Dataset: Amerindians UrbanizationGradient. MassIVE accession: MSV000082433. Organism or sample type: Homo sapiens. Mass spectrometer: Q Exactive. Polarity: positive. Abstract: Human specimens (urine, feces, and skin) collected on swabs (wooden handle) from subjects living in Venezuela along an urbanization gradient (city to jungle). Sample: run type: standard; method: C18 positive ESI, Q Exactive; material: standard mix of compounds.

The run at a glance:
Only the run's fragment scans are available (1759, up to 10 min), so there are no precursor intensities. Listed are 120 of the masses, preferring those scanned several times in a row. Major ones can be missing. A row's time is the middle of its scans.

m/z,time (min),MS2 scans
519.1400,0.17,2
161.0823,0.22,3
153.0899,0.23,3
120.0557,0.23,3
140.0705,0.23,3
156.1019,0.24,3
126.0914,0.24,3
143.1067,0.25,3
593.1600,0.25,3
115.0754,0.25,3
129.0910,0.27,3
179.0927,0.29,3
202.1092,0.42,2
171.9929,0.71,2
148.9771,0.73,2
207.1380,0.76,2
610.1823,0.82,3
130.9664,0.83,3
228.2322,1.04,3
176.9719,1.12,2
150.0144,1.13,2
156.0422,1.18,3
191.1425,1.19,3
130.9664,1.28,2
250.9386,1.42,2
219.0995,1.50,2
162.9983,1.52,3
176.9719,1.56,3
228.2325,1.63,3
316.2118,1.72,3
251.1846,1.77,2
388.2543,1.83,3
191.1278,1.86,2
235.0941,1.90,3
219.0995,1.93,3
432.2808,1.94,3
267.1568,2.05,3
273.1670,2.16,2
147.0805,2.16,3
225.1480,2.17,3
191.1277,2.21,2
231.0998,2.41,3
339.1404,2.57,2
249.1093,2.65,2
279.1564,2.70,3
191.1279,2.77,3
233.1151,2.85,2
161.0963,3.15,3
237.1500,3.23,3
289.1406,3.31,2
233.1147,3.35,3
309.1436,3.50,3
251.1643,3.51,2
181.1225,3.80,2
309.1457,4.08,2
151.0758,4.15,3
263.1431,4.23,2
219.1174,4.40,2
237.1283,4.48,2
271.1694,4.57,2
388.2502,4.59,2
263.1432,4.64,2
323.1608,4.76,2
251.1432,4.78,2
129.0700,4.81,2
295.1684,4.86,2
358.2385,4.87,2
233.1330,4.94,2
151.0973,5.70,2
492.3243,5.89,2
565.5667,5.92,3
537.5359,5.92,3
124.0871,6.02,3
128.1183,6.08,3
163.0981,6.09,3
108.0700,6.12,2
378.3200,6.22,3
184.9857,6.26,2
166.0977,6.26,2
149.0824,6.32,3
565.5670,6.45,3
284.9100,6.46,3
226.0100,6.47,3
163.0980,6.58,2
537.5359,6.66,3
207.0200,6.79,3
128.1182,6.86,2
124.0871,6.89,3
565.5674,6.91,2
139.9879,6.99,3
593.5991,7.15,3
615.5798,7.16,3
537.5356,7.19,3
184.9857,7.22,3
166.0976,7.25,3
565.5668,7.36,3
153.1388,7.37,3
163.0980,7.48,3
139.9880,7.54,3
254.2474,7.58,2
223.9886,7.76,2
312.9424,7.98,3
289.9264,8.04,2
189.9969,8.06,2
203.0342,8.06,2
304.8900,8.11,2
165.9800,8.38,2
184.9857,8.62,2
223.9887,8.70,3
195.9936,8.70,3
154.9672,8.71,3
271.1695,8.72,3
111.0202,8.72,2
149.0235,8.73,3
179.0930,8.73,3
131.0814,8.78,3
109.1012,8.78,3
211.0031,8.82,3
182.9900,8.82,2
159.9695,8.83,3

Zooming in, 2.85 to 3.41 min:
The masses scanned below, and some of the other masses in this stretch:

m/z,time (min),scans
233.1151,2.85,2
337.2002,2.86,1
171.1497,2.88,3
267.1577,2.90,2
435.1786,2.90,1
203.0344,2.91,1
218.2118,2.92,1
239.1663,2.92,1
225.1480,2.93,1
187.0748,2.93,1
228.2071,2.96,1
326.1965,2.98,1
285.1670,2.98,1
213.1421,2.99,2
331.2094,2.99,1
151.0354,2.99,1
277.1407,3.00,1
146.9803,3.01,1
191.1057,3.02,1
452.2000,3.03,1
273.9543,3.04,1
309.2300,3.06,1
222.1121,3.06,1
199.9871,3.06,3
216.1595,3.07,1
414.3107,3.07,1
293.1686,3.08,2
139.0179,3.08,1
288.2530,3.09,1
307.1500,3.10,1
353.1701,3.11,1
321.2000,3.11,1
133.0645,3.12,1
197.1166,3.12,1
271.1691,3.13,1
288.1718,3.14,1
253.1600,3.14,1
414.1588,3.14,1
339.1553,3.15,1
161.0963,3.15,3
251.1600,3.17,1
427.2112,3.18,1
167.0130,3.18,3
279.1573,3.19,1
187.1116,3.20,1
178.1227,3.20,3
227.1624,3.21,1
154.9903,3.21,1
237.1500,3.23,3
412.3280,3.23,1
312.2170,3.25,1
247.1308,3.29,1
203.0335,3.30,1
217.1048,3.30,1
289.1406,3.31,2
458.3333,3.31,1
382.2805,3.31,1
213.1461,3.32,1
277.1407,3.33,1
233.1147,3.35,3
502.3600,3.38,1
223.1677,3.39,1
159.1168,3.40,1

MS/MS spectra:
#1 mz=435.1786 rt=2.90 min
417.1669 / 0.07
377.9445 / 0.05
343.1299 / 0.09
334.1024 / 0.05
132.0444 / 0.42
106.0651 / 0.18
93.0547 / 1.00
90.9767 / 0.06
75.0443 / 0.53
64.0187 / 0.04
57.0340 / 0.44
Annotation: Tentative composition C21H27N2O8+. (p = 0.63).
Ranked candidates for C21H26N2O8 [M+H]+: 0.18 O=C(Nc1ccc(Cc2ccc(NC(=O)OCC(O)CO)cc2)cc1)OCC(O)CO (in silico) | 0.82 not listed
Peak formulas, by exact mass: 57.0340: C3H5O+ | 75.0443: C3H7O2+ | 93.0547: C3H9O3+ | 106.0651: C7H8N+ | 132.0444: C8H6NO+ | 343.1299: C18H19N2O5+ (loss of C3H8O3) | 417.1669: C21H25N2O7+ (loss of H2O)

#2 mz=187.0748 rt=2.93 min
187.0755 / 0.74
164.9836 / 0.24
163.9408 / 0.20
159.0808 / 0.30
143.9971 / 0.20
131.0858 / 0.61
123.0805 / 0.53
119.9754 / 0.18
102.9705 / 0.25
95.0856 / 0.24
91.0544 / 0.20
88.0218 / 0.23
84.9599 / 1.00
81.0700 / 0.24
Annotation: Tentative composition C12H11O2+. Possibly formed in the source.

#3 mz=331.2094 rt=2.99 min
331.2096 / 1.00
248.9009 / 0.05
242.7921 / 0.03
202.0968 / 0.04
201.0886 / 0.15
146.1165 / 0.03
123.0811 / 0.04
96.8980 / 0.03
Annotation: The ion is C15H32NaO6+. This ion alone may not settle the call.

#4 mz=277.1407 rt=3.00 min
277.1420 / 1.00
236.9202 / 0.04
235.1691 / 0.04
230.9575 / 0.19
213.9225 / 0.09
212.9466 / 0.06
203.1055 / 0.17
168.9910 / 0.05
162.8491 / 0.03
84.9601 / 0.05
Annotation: Tentative composition C14H22NaO4+. This ion alone may not settle the call.

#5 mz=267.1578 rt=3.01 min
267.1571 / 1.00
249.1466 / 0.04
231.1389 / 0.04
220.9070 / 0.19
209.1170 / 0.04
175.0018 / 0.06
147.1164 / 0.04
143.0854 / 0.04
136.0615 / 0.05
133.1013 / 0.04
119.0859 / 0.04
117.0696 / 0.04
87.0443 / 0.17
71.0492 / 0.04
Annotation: Neutral losses: H2O to 249.1466. Fragments with one fitting formula: 147.1164 C11H15+, 133.1013 C10H13+, 119.0859 C9H11+, 117.0696 C9H9+, 87.0443 C4H7O2+, 71.0492 C4H7O+. No confident formula. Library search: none.

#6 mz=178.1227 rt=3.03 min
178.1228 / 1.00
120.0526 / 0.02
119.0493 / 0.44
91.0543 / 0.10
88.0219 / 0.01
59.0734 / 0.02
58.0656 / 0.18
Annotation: The ion is C11H16NO+. (p = 1.00).
Peak formulas, by exact mass: 58.0656: C3H8N+ | 91.0543: C7H7+ (loss of C4H9NO) | 119.0493: C8H7O+ (loss of C3H9N) | 178.1228: precursor

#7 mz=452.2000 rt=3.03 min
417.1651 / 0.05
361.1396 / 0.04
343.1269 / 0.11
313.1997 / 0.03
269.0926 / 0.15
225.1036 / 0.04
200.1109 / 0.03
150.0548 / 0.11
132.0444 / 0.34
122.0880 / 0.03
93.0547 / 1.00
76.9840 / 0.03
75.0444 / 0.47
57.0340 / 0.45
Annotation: Likely formula C21H26N2O8 ([M+NH4]+, ion C21H30N3O8+). (p = 0.95).
Ranked candidates for C21H26N2O8 [M+NH4]+: 0.21 O=C(Nc1ccc(Cc2ccc(NC(=O)OCC(O)CO)cc2)cc1)OCC(O)CO (in silico) | 0.06 O=C(Nc1ccc(Cc2ccc(NC(=O)OC(CO)CO)cc2)cc1)OC(CO)CO | 0.73 not listed
Peak formulas, by exact mass: 57.0340: C3H5O+ | 75.0444: C3H7O2+ | 93.0547: C3H9O3+ | 132.0444: C8H6NO+ | 150.0548: C8H8NO2+ | 225.1036: C14H13N2O+ | 343.1269: C15H21NO8+• | 361.1396: C18H21N2O6+ (loss of C3H9NO2) | 417.1651: C21H25N2O7+ (loss of H2O + NH3)

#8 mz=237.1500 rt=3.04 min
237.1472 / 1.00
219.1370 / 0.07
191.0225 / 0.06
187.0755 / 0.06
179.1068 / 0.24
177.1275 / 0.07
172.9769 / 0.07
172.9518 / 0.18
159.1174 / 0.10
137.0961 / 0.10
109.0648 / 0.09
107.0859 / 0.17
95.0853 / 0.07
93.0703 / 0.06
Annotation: Fragments with one fitting formula: 159.1174 C12H15+, 107.0859 C8H11+, 95.0853 C7H11+, 93.0703 C7H9+. No confident formula. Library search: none.

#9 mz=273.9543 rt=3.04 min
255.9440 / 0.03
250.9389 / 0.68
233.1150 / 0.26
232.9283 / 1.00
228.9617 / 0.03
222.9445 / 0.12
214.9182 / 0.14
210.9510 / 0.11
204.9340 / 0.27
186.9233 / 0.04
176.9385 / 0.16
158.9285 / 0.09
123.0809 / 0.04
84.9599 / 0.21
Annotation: Reads as inorganic or metal-containing ion. (p = 0.80)

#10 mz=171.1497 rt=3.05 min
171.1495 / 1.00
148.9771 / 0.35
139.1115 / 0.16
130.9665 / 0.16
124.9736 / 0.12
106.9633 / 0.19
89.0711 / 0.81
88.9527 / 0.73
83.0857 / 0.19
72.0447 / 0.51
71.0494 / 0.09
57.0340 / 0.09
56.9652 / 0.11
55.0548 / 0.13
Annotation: The ion is C9H19N2O+.

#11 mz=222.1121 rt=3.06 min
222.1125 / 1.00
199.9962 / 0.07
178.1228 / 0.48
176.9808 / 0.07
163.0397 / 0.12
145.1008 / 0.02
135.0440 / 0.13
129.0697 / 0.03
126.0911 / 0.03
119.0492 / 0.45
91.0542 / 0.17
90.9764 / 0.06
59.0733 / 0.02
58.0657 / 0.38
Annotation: The ion is C12H16NO3+. (p = 1.00).
Ranked candidates for C12H16NO3 [M]+: 0.09 C[N+](C)(C)CC(=O)c1ccc(C(=O)O)cc1 (in silico) | 0.07 C[N+](C)(C)C(C(=O)O)C(=O)c1ccccc1 (in silico) | 0.84 not listed
Peak formulas, by exact mass: 58.0657: C3H8N+ | 91.0542: C7H7+ | 119.0492: C8H7O+ | 126.0911: C7H12NO+ (loss of C5H4O2) | 129.0697: C10H9+ (loss of C2H7NO3) | 135.0440: C8H7O2+ (loss of C4H9NO) | 145.1008: C11H13+ (loss of CH3NO3) | 163.0397: C9H7O3+ (loss of C3H9N) | 178.1228: C11H16NO+ (loss of CO2) | 222.1125: precursor

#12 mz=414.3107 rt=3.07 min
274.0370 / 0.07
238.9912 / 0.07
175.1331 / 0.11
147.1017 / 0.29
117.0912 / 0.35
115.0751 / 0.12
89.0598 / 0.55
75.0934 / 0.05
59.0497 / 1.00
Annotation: Fragments with one fitting formula: 147.1017 C7H15O3+, 117.0912 C6H13O2+, 89.0598 C4H9O2+, 59.0497 C3H7O+. Commonly read as 89.0598 (polyethylene glycol unit), though other structures fit. No confident formula. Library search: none.

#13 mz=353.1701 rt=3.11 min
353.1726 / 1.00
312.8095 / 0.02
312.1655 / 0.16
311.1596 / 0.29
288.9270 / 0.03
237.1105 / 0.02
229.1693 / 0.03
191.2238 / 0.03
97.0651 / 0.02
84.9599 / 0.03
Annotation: Neutral losses: C2H2O to 311.1596. Fragments with one fitting formula: 97.0651 C6H9O+. No confident formula. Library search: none.

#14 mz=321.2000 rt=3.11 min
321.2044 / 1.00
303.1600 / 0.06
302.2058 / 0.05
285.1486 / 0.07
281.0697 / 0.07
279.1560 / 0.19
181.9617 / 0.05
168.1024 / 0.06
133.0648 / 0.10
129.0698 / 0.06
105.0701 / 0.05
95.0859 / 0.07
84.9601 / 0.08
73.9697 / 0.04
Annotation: Fragments with one fitting formula: 129.0698 C10H9+, 105.0701 C8H9+, 95.0859 C7H11+. No confident formula. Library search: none.

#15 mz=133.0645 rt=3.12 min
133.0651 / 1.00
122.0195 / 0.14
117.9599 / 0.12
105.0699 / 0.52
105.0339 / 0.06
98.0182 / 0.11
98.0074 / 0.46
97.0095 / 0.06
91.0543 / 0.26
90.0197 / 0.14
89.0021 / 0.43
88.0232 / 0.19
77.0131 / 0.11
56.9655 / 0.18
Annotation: The ion is C9H9O+.

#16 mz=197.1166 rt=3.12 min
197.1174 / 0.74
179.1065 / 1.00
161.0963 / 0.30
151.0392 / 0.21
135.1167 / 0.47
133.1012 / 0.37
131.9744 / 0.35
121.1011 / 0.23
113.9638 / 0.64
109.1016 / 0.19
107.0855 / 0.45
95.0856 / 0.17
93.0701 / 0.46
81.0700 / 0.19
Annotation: Tentative composition C11H17O3+. (p = 0.83).
Ranked candidates for C11H16O3 [M+H]+: 0.11 Loliolide, CC1(C)CC(O)CC2(C)OC(=O)C=C12 | 0.89 not listed
Peak formulas, by exact mass: 81.0700: C6H9+ | 93.0701: C7H9+ | 95.0856: C7H11+ | 107.0855: C8H11+ (loss of C3H6O3) | 109.1016: C8H13+ (loss of C3H4O3) | 121.1011: C9H13+ (loss of C2H4O3) | 133.1012: C10H13+ (loss of CH2O2 + H2O) | 135.1167: C10H15+ (loss of CH2O3) | 161.0963: C11H13O+ (loss of 2 H2O) | 179.1065: C11H15O2+ (loss of H2O) | 197.1174: precursor

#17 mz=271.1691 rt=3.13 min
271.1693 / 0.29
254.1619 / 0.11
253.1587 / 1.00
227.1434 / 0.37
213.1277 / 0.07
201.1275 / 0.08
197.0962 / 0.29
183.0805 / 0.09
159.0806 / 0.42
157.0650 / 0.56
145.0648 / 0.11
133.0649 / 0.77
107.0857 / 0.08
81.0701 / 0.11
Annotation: [M+H]+ of C18H22O2; probably Estrone, CC12CCC3c4ccc(O)cc4CCC3C1CCC2=O or a near isomer. (p = 0.81). Likely class: Steroids and steroid derivatives.
Ranked candidates for C18H22O2 [M+H]+: 0.26 Estrone, CC12CCC3c4ccc(O)cc4CCC3C1CCC2=O | 0.05 CC12CCC(=O)C1C1CCc3cc(O)ccc3C1CC2 | 0.03 CC12CCC3c4ccc(O)cc4CCC3C1CC(=O)C2 | 0.03 CC12CCC3c4ccc(O)cc4CCC3C1CC1OC12 | 0.63 not listed
Peak formulas, by exact mass: 81.0701: C6H9+ | 107.0857: C8H11+ | 133.0649: C9H9O+ | 145.0648: C10H9O+ | 157.0650: C11H9O+ | 159.0806: C11H11O+ | 183.0805: C13H11O+ (loss of C5H12O) | 197.0962: C14H13O+ (loss of C4H10O) | 201.1275: C14H17O+ (loss of C4H6O) | 213.1277: C15H17O+ (loss of C3H6O) | 227.1434: C16H19O+ (loss of C2H4O) | 253.1587: C18H21O+ (loss of H2O) | 271.1693: precursor

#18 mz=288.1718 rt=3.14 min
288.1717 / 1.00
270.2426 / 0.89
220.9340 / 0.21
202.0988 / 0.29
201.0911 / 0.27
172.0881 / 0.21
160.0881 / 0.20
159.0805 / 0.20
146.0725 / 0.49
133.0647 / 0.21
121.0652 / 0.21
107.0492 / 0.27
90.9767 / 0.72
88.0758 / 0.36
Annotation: Fragments with one fitting formula: 121.0652 C8H9O+, 107.0492 C7H7O+, 88.0758 C4H10NO+. No confident formula. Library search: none.

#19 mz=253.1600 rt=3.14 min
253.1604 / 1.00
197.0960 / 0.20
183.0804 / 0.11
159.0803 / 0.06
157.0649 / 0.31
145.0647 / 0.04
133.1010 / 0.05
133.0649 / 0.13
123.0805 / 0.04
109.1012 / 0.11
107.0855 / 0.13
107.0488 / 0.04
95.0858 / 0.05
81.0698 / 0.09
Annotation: The ion is C18H21O+. (p = 1.00).
Peak formulas, by exact mass: 81.0698: C6H9+ | 95.0858: C7H11+ | 107.0488: C7H7O+ | 107.0855: C8H11+ | 109.1012: C8H13+ | 123.0805: C8H11O+ | 133.0649: C9H9O+ | 133.1010: C10H13+ | 145.0647: C10H9O+ | 157.0649: C11H9O+ (loss of C7H12) | 159.0803: C11H11O+ (loss of C7H10) | 183.0804: C13H11O+ (loss of C5H10) | 197.0960: C14H13O+ (loss of C4H8) | 253.1604: precursor

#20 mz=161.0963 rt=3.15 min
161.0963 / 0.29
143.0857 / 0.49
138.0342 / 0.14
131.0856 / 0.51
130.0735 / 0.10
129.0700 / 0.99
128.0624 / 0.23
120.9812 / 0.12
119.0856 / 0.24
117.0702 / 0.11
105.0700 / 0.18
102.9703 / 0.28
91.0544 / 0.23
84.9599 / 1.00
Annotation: The ion is C11H13O+. (p = 1.00).
Peak formulas, by exact mass: 91.0544: C7H7+ (loss of C4H6O) | 105.0700: C8H9+ (loss of C3H4O) | 117.0702: C9H9+ (loss of C2H4O) | 119.0856: C9H11+ (loss of C2H2O) | 128.0624: C10H8+• | 129.0700: C10H9+ (loss of CH4O) | 131.0856: C10H11+ (loss of CH2O) | 143.0857: C11H11+ (loss of H2O) | 161.0963: precursor

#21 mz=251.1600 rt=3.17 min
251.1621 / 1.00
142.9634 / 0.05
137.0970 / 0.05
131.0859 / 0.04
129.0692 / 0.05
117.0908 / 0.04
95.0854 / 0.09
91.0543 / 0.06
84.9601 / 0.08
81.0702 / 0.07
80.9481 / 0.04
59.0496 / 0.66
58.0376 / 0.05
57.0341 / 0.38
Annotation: Fragments with one fitting formula: 131.0859 C10H11+, 95.0854 C7H11+, 59.0496 C3H7O+, 57.0341 C3H5O+. Tentative formulas, best first: C10H23N2O5+ 0.46. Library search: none.

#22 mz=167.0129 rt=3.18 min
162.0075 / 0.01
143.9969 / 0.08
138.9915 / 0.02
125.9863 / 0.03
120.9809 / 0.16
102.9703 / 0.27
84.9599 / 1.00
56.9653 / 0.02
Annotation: Reads as inorganic or metal-containing ion. (p = 0.80)

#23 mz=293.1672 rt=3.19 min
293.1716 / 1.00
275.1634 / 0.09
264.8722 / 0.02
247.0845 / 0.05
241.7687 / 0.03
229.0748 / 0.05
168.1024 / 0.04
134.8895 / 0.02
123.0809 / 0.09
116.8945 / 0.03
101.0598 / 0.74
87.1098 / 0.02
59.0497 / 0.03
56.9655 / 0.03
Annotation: Fragments with one fitting formula: 123.0809 C8H11O+. No confident formula. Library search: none.

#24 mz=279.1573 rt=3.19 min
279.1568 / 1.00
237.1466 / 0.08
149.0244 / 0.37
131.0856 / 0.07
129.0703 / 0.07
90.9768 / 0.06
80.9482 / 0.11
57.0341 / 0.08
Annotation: Neutral losses: C2H2O to 237.1466. Fragments with one fitting formula: 131.0856 C10H11+, 57.0341 C3H5O+. No confident formula. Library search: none.

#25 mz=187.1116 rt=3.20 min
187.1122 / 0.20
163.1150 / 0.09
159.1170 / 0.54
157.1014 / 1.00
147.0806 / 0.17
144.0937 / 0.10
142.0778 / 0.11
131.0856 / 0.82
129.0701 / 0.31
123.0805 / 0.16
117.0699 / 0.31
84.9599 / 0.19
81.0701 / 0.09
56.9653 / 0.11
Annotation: Tentative composition C13H15O+. (p = 0.77).
Peak formulas, by exact mass: 81.0701: C6H9+ | 117.0699: C9H9+ (loss of C4H6O) | 123.0805: C8H11O+ (loss of C5H4) | 129.0701: C10H9+ (loss of C3H6O) | 131.0856: C10H11+ (loss of C3H4O) | 142.0778: C11H10+• | 147.0806: C10H11O+ (loss of C3H4) | 157.1014: C12H13+ (loss of CH2O) | 159.1170: C12H15+ (loss of CO) | 187.1122: precursor

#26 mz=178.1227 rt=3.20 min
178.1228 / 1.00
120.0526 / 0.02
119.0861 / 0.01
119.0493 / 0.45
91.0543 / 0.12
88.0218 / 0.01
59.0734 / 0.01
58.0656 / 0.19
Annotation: The ion is C11H16NO+. (p = 1.00).
Ranked candidates for C11H16NO [M]+: 0.31 (3-formylphenyl)methyl-trimethylazanium, C[N+](C)(C)Cc1cccc(C=O)c1 | 0.27 (2-formylphenyl)methyl-trimethylazanium, C[N+](C)(C)Cc1ccccc1C=O | 0.16 trimethyl(phenacyl)azanium, C[N+](C)(C)CC(=O)c1ccccc1 | 0.04 (4-formylphenyl)methyl-trimethylazanium, C[N+](C)(C)Cc1ccc(C=O)cc1 | 0.22 not listed
Peak formulas, by exact mass: 58.0656: C3H8N+ | 91.0543: C7H7+ (loss of C4H9NO) | 119.0493: C8H7O+ (loss of C3H9N) | 178.1228: precursor

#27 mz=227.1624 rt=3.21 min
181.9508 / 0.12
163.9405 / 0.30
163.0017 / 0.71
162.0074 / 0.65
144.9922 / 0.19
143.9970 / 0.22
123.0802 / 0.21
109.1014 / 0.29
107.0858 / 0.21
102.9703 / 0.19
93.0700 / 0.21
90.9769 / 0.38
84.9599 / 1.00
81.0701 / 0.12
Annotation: Fragments with one fitting formula: 93.0700 C7H9+. No confident formula. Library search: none.

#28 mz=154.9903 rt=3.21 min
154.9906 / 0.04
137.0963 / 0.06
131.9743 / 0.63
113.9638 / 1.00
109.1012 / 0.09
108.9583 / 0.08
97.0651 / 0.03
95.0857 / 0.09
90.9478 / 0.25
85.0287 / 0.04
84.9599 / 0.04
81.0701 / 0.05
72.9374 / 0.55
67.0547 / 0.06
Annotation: Reads as inorganic or metal-containing ion. (p = 0.80)

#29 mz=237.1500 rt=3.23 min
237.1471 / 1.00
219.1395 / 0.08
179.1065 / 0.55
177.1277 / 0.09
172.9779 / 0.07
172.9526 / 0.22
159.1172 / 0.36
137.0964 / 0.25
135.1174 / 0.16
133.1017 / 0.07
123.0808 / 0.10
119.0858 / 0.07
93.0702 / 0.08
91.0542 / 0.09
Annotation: Neutral losses: H2O to 219.1395. Fragments with one fitting formula: 159.1172 C12H15+, 137.0964 C9H13O+, 135.1174 C10H15+, 133.1017 C10H13+, 123.0808 C8H11O+, 119.0858 C9H11+, 93.0702 C7H9+, 91.0542 C7H7+. Commonly read as 91.0542 (benzyl or tropylium), though other structures fit. No confident formula. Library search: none.

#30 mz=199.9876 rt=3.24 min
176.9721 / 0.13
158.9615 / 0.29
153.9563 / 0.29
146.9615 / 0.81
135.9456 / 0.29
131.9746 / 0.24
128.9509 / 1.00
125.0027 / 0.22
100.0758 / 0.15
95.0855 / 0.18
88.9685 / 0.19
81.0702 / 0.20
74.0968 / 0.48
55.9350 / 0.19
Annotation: Reads as iron adduct ion (FeC5H8N2O3+). (p = 0.96)

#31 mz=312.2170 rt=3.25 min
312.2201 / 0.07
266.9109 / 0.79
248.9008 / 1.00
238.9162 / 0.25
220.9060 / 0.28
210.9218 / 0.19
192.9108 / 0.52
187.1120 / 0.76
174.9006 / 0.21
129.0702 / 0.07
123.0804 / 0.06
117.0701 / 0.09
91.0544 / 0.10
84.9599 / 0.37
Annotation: The ion is C17H30NO4+. A better scan would help confirm this. Much of the strong signal is not assigned to this ion.

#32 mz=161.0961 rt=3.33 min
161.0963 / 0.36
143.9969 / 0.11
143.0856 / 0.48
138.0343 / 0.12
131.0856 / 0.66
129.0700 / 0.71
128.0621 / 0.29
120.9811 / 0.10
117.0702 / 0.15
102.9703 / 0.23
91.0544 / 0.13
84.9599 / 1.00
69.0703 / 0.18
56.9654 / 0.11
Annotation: The ion is C11H13O+. Possibly formed in the source. (p = 1.00).
Peak formulas, by exact mass: 69.0703: C5H9+ (loss of C6H4O) | 91.0544: C7H7+ (loss of C4H6O) | 117.0702: C9H9+ (loss of C2H4O) | 128.0621: C10H8+• | 129.0700: C10H9+ (loss of CH4O) | 131.0856: C10H11+ (loss of CH2O) | 143.0856: C11H11+ (loss of H2O) | 161.0963: precursor

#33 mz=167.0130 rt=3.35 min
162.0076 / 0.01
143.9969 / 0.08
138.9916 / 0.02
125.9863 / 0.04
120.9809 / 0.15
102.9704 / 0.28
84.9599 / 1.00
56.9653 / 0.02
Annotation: Reads as inorganic or metal-containing ion. (p = 0.80)

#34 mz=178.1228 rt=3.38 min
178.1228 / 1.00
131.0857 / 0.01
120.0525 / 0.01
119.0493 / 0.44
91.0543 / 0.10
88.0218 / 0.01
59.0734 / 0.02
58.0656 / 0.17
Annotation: The ion is C11H16NO+. (p = 1.00). Likely class: Benzene and substituted derivatives.
Peak formulas, by exact mass: 58.0656: C3H8N+ | 91.0543: C7H7+ (loss of C4H9NO) | 119.0493: C8H7O+ (loss of C3H9N) | 178.1228: precursor

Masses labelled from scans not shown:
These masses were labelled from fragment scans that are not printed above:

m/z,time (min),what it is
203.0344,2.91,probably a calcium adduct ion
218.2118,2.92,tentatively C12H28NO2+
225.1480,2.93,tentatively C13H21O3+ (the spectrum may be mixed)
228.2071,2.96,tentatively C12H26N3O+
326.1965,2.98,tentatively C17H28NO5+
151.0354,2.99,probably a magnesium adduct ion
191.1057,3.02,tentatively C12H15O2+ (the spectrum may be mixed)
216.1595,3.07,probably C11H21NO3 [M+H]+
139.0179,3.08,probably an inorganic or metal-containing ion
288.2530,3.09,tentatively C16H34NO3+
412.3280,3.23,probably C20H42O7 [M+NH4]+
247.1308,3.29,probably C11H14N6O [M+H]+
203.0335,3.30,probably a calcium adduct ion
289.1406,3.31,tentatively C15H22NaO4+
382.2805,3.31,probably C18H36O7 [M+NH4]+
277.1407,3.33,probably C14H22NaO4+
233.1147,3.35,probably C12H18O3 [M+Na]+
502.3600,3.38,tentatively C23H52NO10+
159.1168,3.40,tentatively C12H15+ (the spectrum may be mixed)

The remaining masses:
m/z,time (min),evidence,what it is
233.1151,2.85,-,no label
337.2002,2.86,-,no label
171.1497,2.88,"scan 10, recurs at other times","probably C9H19N2O+ (perhaps background, or a peak's tail)"
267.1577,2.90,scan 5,no label
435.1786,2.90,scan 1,tentatively C21H27N2O8+
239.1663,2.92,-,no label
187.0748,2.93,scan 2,tentatively C12H11O2+
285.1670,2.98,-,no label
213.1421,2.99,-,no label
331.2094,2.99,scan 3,probably C15H32NaO6+
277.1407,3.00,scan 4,tentatively C14H22NaO4+
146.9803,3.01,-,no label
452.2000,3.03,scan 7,probably C21H26N2O8 [M+NH4]+
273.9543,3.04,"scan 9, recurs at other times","probably an inorganic or metal-containing ion (perhaps background, or a peak's tail)"
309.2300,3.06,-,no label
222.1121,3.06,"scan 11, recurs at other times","C12H16NO3+ (perhaps background, or a peak's tail)"
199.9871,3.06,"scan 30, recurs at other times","probably an iron adduct ion (perhaps background, or a peak's tail)"
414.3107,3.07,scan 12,no label
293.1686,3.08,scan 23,no label
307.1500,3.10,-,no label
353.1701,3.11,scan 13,no label
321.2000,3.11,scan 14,no label
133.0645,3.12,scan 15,probably C9H9O+
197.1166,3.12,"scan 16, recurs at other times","tentatively C11H17O3+ (perhaps background, or a peak's tail)"
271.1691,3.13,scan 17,"likely Estrone or an isomer, C18H22O2 [M+H]+"
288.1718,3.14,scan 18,no label
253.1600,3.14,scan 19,C18H21O+
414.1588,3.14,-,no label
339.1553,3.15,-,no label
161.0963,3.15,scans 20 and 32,C11H13O+
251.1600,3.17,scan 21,no label
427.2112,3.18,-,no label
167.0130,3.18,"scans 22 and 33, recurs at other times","probably an inorganic or metal-containing ion (perhaps background, or a peak's tail)"
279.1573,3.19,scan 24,no label
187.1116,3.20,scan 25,tentatively C13H15O+
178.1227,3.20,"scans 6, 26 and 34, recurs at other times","C11H16NO+ (perhaps background, or a peak's tail)"
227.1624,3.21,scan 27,no label
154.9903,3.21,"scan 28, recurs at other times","probably an inorganic or metal-containing ion (perhaps background, or a peak's tail)"
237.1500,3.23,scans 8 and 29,no label
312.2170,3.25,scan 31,probably C17H30NO4+ (the spectrum may be mixed)
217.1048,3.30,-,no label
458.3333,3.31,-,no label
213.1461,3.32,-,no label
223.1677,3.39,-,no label